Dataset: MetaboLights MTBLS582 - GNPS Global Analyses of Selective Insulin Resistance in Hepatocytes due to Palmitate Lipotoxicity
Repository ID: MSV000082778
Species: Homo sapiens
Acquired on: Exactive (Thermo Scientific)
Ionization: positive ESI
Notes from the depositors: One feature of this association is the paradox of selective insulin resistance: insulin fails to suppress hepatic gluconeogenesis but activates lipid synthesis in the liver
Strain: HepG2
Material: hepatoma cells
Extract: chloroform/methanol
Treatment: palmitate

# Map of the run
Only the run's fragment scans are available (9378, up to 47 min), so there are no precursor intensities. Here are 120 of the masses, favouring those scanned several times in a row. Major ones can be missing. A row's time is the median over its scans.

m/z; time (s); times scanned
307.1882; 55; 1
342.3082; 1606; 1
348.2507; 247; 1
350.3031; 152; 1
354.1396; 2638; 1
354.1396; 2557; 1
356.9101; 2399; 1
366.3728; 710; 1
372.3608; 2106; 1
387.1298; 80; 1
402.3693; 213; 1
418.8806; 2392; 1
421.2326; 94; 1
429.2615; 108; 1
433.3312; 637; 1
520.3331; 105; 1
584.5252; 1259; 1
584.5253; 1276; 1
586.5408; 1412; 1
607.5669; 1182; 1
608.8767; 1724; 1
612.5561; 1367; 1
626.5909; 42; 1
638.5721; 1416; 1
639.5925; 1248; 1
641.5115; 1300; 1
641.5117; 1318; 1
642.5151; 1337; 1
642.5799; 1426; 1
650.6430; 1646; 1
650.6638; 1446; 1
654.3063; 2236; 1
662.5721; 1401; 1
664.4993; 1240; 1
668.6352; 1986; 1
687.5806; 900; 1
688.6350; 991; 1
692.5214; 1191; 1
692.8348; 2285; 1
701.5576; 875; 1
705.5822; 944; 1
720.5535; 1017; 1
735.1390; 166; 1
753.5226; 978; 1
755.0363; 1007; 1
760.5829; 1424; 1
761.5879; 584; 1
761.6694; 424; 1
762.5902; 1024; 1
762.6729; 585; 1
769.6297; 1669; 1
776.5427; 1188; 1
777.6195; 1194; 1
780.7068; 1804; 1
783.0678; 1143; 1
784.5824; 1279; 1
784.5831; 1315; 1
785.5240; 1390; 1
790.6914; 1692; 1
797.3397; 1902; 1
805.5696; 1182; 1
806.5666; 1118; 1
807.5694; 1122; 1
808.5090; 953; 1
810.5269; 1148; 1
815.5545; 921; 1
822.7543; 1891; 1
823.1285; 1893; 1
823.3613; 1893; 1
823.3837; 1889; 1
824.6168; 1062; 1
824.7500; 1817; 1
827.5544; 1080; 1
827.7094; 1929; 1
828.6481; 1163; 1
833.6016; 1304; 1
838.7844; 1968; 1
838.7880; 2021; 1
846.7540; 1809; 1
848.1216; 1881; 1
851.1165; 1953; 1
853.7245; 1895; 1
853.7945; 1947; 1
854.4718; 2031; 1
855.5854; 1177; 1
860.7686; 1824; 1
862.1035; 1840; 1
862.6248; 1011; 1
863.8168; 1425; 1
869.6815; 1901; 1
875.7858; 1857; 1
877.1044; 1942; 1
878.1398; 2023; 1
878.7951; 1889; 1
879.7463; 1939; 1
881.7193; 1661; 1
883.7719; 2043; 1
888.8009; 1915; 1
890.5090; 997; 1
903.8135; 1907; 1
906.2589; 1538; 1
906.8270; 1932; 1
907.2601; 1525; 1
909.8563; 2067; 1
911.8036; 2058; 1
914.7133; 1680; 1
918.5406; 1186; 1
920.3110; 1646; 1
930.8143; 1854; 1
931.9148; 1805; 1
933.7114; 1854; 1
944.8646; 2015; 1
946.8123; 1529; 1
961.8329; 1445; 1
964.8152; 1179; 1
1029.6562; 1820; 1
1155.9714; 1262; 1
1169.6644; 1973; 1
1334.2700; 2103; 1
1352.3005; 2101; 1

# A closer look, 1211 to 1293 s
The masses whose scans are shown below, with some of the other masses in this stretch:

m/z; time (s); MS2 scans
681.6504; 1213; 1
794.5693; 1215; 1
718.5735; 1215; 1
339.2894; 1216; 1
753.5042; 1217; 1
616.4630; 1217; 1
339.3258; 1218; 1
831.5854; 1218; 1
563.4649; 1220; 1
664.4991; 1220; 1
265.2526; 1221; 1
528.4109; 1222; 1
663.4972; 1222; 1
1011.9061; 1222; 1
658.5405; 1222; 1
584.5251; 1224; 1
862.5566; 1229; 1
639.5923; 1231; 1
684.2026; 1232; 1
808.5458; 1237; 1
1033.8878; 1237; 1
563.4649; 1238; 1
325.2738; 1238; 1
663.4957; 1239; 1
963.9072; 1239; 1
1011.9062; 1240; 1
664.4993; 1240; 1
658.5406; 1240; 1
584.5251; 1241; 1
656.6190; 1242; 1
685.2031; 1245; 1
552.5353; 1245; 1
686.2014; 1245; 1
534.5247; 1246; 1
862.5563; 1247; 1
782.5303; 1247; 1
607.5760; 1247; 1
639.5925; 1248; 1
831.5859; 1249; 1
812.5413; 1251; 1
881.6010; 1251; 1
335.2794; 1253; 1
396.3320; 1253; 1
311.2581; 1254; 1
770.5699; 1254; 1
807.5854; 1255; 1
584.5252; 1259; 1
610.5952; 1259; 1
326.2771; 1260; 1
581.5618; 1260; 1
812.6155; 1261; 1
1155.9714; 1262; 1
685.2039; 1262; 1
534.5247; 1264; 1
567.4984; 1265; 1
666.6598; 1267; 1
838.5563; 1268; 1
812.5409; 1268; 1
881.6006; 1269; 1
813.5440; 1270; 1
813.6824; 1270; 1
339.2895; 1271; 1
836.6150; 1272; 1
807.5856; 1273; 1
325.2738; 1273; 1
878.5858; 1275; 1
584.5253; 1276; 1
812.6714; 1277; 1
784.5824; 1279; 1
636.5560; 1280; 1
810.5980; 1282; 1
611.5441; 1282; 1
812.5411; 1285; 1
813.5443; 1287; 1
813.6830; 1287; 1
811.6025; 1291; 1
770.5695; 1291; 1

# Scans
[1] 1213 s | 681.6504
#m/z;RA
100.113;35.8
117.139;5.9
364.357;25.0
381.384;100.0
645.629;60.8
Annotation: The ion is C42H85N2O4+.

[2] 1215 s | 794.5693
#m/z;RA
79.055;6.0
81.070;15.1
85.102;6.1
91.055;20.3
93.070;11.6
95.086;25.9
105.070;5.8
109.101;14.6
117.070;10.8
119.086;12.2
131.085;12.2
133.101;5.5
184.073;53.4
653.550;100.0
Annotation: The ion is C45H81NO8P+.
Assigned peaks: m/z 184.073 C5H15NO4P+; m/z 133.101 C10H13+; m/z 131.085 C10H11+; m/z 119.086 C9H11+; m/z 117.070 C9H9+; m/z 109.101 C8H13+; m/z 105.070 C8H9+; m/z 95.086 C7H11+; m/z 93.070 C7H9+; m/z 91.055 C7H7+; m/z 85.102 C6H13+; m/z 81.070 C6H9+; m/z 79.055 C6H7+

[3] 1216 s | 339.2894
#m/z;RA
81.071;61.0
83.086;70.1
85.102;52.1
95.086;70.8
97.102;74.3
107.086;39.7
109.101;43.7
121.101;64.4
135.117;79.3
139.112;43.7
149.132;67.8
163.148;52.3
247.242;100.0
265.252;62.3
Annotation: The ion is C21H39O3+. Possibly formed in the source.
Assigned peaks: m/z 163.148 C12H19+; m/z 149.132 C11H17+; m/z 139.112 C9H15O+; m/z 135.117 C10H15+; m/z 121.101 C9H13+; m/z 109.101 C8H13+; m/z 107.086 C8H11+; m/z 97.102 C7H13+; m/z 95.086 C7H11+; m/z 85.102 C6H13+; m/z 83.086 C6H11+; m/z 81.071 C6H9+

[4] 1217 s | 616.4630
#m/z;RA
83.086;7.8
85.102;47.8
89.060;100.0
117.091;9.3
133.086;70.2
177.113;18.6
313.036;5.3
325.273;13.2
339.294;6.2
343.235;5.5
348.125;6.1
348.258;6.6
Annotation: Tentatively CCCCCCCCCCOCCOCCOCCOCCOCCOCCOCCOCCOCCOCCO or a related isomer (C30H62O11, [M+NH4]+).
Assigned peaks: m/z 177.113 C8H17O4+; m/z 133.086 C6H13O3+; m/z 117.091 C6H13O2+; m/z 89.060 C4H9O2+; m/z 85.102 C6H13+; m/z 83.086 C6H11+
Possible structures for C30H62O11 [M+NH4]+ (probability): CCCCCCCCCCOCCOCCOCCOCCOCCOCCOCCOCCOCCOCCO 0.36; none of these 0.64

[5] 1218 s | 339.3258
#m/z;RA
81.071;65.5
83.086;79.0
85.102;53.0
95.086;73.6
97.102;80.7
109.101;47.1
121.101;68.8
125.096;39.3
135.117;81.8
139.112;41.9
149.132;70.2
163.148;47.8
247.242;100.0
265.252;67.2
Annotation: The ion is C22H43O2+. Likely class: Fatty Acyls.
Assigned peaks: m/z 163.148 C12H19+; m/z 149.132 C11H17+; m/z 139.112 C9H15O+; m/z 135.117 C10H15+; m/z 125.096 C8H13O+; m/z 121.101 C9H13+; m/z 109.101 C8H13+; m/z 97.102 C7H13+; m/z 95.086 C7H11+; m/z 85.102 C6H13+; m/z 83.086 C6H11+; m/z 81.071 C6H9+

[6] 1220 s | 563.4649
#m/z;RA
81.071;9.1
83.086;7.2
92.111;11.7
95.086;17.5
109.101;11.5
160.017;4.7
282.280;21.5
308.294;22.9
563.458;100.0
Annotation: Fragments with one fitting formula: 109.101 C8H13+, 95.086 C7H11+, 83.086 C6H11+, 81.071 C6H9+.

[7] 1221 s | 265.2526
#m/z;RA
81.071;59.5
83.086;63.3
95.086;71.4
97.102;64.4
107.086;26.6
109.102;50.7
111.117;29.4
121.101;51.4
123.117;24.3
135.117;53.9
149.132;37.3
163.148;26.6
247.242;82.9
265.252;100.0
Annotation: The ion is C18H33O+.
Assigned peaks: m/z 265.252 precursor; m/z 163.148 C12H19+; m/z 149.132 C11H17+; m/z 135.117 C10H15+; m/z 123.117 C9H15+; m/z 121.101 C9H13+; m/z 111.117 C8H15+; m/z 109.102 C8H13+; m/z 107.086 C8H11+; m/z 97.102 C7H13+; m/z 95.086 C7H11+; m/z 83.086 C6H11+; m/z 81.071 C6H9+

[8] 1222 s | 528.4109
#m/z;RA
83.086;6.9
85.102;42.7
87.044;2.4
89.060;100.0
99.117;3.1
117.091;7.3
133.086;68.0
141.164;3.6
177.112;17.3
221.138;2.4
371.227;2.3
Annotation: Tentatively CCCCCCCCCCOCCOCCOCCOCCOCCOCCOCCOCCO or a related isomer (C26H54O9, [M+NH4]+). Likely class: Organooxygen compounds.
Assigned peaks: m/z 133.086 C6H13O3+; m/z 117.091 C6H13O2+; m/z 89.060 C4H9O2+; m/z 85.102 C6H13+; m/z 83.086 C6H11+
Possible structures for C26H54O9 [M+NH4]+ (probability): CCCCCCCCCCOCCOCCOCCOCCOCCOCCOCCOCCO 0.47; CC(C)CCCCCCCOCCOCCOCCOCCOCCOCCOCCOCCO 0.08; CCCCCC(CCC)COCCOCCOCCOCCOCCOCCOCCOCCO 0.04; none of these 0.41

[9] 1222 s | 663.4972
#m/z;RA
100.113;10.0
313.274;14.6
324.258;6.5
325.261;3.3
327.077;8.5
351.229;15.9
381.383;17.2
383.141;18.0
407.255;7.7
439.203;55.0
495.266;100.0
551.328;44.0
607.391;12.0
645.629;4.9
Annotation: The ion is C41H68NaO5+. Another ion of the same compound would help confirm this.

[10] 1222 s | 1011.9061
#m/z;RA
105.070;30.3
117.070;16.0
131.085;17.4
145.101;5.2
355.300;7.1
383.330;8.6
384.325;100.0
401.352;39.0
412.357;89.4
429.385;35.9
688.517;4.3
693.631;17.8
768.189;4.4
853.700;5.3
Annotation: Fragments with one fitting formula: 117.070 C9H9+, 105.070 C8H9+.

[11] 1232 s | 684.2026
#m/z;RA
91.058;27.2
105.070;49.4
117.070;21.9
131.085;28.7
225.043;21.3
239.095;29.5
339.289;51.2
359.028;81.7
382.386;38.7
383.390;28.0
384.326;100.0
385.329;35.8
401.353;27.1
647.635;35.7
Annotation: Fragments with one fitting formula: 117.070 C9H9+, 105.070 C8H9+.

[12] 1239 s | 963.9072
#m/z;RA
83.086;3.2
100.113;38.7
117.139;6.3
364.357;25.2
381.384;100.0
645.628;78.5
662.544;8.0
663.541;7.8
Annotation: Fragments with one fitting formula: 117.139 C6H17N2+, 100.113 C6H14N+.

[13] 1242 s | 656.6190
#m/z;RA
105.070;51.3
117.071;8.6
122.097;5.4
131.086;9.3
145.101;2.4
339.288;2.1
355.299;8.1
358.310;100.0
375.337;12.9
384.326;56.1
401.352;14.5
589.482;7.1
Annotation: Tentative composition C40H82NO5+.
Assigned peaks: m/z 131.086 C10H11+; m/z 117.071 C9H9+; m/z 105.070 C8H9+

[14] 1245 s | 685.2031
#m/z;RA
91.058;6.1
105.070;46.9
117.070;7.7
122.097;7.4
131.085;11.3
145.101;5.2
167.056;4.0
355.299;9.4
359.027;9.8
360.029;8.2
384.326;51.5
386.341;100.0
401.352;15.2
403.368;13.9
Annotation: Fragments with one fitting formula: 131.085 C10H11+, 122.097 C8H12N+, 117.070 C9H9+, 105.070 C8H9+.

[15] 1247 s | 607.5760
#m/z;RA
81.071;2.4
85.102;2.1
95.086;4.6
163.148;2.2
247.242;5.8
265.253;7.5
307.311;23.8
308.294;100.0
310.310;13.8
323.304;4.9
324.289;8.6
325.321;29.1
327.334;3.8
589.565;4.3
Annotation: Likely formula C38H74N2O3 ([M+H]+, ion C38H75N2O3+).

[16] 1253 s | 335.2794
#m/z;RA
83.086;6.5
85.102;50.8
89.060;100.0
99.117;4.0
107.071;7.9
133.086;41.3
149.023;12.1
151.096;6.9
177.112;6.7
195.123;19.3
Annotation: Likely formula C18H38O5 ([M+H]+, ion C18H39O5+).
Assigned peaks: m/z 195.123 C8H19O5+; m/z 151.096 C6H15O4+; m/z 107.071 C4H11O3+; m/z 85.102 C6H13+; m/z 83.086 C6H11+

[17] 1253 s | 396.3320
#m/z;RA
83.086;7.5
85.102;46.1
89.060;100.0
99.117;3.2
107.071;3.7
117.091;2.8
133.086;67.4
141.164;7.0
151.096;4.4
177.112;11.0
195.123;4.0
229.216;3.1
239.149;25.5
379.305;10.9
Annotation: Likely formula C20H42O6 ([M+NH4]+, ion C20H46NO6+).
Assigned peaks: m/z 177.112 C8H17O4+; m/z 151.096 C6H15O4+; m/z 141.164 C10H21+; m/z 133.086 C6H13O3+; m/z 89.060 C4H9O2+; m/z 85.102 C6H13+; m/z 83.086 C6H11+
Possible structures for C20H42O6 [M+NH4]+ (probability): 2-[2-[2-[2-(2-decoxyethoxy)ethoxy]ethoxy]ethoxy]ethanol, CCCCCCCCCCOCCOCCOCCOCCOCCO 0.52; CCCCC(C)CCCCOCCOCCOCCOCCOCCO 0.06; CCCCCCC(C)CCOCCOCCOCCOCCOCCO 0.05; CC(C)CCCCCCCOCCOCCOCCOCCOCCO 0.04; CCCCCC(C)CCCOCCOCCOCCOCCOCCO 0.04; none of these 0.29

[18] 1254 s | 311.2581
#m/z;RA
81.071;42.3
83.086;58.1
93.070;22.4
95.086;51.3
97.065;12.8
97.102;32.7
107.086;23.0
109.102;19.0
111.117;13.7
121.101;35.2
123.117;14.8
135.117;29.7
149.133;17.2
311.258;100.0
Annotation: The ion is C19H35O3+. Likely class: Glycerolipids.
Assigned peaks: m/z 311.258 precursor; m/z 149.133 C11H17+; m/z 135.117 C10H15+; m/z 123.117 C9H15+; m/z 121.101 C9H13+; m/z 111.117 C8H15+; m/z 109.102 C8H13+; m/z 107.086 C8H11+; m/z 97.102 C7H13+; m/z 97.065 C6H9O+; m/z 95.086 C7H11+; m/z 93.070 C7H9+; m/z 83.086 C6H11+; m/z 81.071 C6H9+

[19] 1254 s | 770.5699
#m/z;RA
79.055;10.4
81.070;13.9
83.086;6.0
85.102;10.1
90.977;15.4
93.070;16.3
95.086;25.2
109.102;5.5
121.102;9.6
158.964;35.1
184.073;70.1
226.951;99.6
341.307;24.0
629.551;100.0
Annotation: The ion is C43H81NO8P+.
Assigned peaks: m/z 629.551 C41H73O4+; m/z 341.307 C21H41O3+; m/z 184.073 C5H15NO4P+; m/z 121.102 C9H13+; m/z 109.102 C8H13+; m/z 95.086 C7H11+; m/z 93.070 C7H9+; m/z 85.102 C6H13+; m/z 83.086 C6H11+; m/z 81.070 C6H9+; m/z 79.055 C6H7+

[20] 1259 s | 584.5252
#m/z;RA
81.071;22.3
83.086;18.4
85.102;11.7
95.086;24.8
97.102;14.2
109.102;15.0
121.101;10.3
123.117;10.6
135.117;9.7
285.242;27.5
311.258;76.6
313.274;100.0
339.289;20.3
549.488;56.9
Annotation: Fragments are those of a diacylglycerol. Mass fits DG 16:0_16:1, C35H66O5, as [M+NH4]+.
Assigned peaks: m/z 135.117 C10H15+; m/z 123.117 C9H15+; m/z 121.101 C9H13+; m/z 109.102 C8H13+; m/z 97.102 C7H13+; m/z 95.086 C7H11+; m/z 85.102 C6H13+; m/z 83.086 C6H11+; m/z 81.071 C6H9+

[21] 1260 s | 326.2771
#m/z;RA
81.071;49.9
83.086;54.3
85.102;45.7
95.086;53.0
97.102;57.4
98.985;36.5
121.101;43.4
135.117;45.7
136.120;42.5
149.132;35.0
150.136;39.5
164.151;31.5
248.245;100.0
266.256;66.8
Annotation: Tentative composition C20H37O3+. What was isolated is the M+1 isotope of that ion.

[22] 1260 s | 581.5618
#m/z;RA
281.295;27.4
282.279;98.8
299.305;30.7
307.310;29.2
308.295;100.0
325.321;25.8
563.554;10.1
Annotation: Likely formula C36H72N2O3 ([M+H]+, ion C36H73N2O3+).

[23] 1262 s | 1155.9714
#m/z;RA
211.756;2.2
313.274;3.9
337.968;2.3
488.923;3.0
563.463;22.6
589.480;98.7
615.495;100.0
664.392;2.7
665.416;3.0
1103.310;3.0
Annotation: Appears at about the same time as scan 20, and the two masses fit one molecule, C35H66O5, as [M+NH4]+ there and [2M+Na]+ here. That would make the ion C70H132NaO10+.

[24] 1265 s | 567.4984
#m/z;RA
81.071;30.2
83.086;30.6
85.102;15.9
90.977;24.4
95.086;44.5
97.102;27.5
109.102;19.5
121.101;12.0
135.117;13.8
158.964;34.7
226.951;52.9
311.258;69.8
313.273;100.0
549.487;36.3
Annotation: The ion is C35H67O5+.

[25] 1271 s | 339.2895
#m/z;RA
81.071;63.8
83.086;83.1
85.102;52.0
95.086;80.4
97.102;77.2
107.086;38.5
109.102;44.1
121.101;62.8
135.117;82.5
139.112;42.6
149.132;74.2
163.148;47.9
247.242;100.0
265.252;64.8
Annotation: The ion is C21H39O3+. Possibly formed in the source.
Assigned peaks: m/z 163.148 C12H19+; m/z 149.132 C11H17+; m/z 139.112 C9H15O+; m/z 135.117 C10H15+; m/z 121.101 C9H13+; m/z 109.102 C8H13+; m/z 107.086 C8H11+; m/z 97.102 C7H13+; m/z 95.086 C7H11+; m/z 85.102 C6H13+; m/z 83.086 C6H11+; m/z 81.071 C6H9+

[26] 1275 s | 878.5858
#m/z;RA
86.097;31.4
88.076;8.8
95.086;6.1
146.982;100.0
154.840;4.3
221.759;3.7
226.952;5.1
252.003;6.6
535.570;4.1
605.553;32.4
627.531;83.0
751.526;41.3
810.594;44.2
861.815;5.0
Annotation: Fragments with one fitting formula: 95.086 C7H11+, 88.076 C4H10NO+, 86.097 C5H12N+. Possible markers: 86.097 (leucine or isoleucine immonium).

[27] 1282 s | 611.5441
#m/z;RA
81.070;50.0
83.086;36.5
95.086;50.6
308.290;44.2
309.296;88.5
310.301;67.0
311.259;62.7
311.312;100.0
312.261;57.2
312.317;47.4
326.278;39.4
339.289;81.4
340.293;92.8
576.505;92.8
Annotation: Fragments with one fitting formula: 95.086 C7H11+, 83.086 C6H11+, 81.070 C6H9+.

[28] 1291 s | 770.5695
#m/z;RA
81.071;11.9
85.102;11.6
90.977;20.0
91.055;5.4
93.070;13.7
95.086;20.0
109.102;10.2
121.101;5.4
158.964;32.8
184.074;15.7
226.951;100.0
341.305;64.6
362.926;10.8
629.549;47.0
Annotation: The ion is C43H81NO8P+.

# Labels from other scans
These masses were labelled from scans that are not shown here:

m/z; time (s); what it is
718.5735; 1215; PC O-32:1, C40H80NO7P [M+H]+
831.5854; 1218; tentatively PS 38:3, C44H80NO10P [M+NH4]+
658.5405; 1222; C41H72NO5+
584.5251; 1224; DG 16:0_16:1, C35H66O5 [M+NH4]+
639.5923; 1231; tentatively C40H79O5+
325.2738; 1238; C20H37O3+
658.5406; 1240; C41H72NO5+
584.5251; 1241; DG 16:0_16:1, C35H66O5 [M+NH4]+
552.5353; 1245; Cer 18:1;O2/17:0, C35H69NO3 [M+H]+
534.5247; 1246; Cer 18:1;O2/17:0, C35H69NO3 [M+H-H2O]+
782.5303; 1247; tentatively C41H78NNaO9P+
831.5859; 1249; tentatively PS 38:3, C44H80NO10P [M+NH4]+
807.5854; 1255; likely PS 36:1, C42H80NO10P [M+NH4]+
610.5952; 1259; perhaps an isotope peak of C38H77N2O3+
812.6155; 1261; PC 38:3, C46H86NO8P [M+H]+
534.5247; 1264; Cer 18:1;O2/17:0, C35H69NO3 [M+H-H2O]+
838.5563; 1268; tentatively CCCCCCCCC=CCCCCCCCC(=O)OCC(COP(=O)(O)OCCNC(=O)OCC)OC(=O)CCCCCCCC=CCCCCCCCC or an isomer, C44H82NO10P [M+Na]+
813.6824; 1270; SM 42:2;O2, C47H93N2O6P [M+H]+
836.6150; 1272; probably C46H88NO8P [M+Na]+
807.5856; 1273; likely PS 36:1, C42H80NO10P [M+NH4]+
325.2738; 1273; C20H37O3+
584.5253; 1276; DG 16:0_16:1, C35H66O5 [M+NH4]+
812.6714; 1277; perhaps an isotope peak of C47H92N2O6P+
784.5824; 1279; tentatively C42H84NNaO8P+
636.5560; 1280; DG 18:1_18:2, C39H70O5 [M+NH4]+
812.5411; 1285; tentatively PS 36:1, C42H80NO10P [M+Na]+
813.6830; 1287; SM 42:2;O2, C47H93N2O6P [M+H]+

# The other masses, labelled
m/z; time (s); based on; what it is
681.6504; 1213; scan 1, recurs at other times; probably C42H85N2O4+ (perhaps background, or a peak's tail)
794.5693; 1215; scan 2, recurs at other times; C45H81NO8P+ (perhaps background, or a peak's tail)
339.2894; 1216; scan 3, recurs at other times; C21H39O3+ (perhaps background, or a peak's tail)
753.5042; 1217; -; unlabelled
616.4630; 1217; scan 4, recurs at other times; tentatively CCCCCCCCCCOCCOCCOCCOCCOCCOCCOCCOCCOCCOCCO or an isomer, C30H62O11 [M+NH4]+, usually a lab contaminant (perhaps background, or a peak's tail)
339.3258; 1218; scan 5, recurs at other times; C22H43O2+ (perhaps background, or a peak's tail)
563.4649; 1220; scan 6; unlabelled
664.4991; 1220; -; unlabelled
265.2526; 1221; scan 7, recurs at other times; C18H33O+ (perhaps background, or a peak's tail)
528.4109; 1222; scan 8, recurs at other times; tentatively CCCCCCCCCCOCCOCCOCCOCCOCCOCCOCCOCCO or an isomer, C26H54O9 [M+NH4]+, usually a lab contaminant (perhaps background, or a peak's tail)
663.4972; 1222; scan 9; probably C41H68NaO5+
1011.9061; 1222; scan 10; unlabelled
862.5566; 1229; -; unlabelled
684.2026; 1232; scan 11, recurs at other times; unlabelled (perhaps background, or a peak's tail)
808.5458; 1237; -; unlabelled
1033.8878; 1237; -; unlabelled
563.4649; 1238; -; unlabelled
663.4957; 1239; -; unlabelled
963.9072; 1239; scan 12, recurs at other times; unlabelled (perhaps background, or a peak's tail)
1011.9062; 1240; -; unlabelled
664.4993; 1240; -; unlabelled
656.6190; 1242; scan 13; tentatively C40H82NO5+
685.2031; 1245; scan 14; unlabelled
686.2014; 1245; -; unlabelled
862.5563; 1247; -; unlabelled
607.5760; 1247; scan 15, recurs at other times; probably C38H74N2O3 [M+H]+ (perhaps background, or a peak's tail)
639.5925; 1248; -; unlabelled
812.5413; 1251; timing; probably [M+Na]+ of the molecule that gives 807.5854 (likely PS 36:1)
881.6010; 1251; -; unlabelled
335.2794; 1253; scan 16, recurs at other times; probably C18H38O5 [M+H]+ (perhaps background, or a peak's tail)
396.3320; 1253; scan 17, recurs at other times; probably C20H42O6 [M+NH4]+ (perhaps background, or a peak's tail)
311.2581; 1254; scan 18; C19H35O3+
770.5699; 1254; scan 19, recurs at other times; C43H81NO8P+ (perhaps background, or a peak's tail)
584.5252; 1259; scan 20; DG 16:0_16:1, C35H66O5 [M+NH4]+
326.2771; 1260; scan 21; perhaps an isotope peak of C20H37O3+
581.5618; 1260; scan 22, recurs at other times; probably C36H72N2O3 [M+H]+ (perhaps background, or a peak's tail)
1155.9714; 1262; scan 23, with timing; probably [2M+Na]+ of the molecule that gives 584.5252 (DG 16:0_16:1)
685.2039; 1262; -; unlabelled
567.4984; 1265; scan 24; probably C35H67O5+
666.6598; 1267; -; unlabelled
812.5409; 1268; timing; probably [M+Na]+ of the molecule that gives 807.5856 (likely PS 36:1)
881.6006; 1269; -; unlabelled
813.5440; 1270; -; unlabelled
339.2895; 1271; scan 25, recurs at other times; C21H39O3+ (perhaps background, or a peak's tail)
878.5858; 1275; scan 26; unlabelled
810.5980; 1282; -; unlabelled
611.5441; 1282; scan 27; unlabelled
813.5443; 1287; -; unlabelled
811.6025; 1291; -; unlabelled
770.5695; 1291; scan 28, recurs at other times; probably C43H81NO8P+ (perhaps background, or a peak's tail)

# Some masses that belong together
- At 1255 s, 2 masses probably come from one molecule, likely PS 36:1 (C42H80NO10P): 807.5854 [M+NH4]+ and 812.5413 [M+Na]+.
- At 1259 s, 2 masses probably come from one molecule, DG 16:0_16:1 (C35H66O5): 584.5252 [M+NH4]+ and 1155.9714 [2M+Na]+.
- At 1273 s, 2 masses probably come from one molecule, likely PS 36:1 (C42H80NO10P): 807.5856 [M+NH4]+ and 812.5409 [M+Na]+.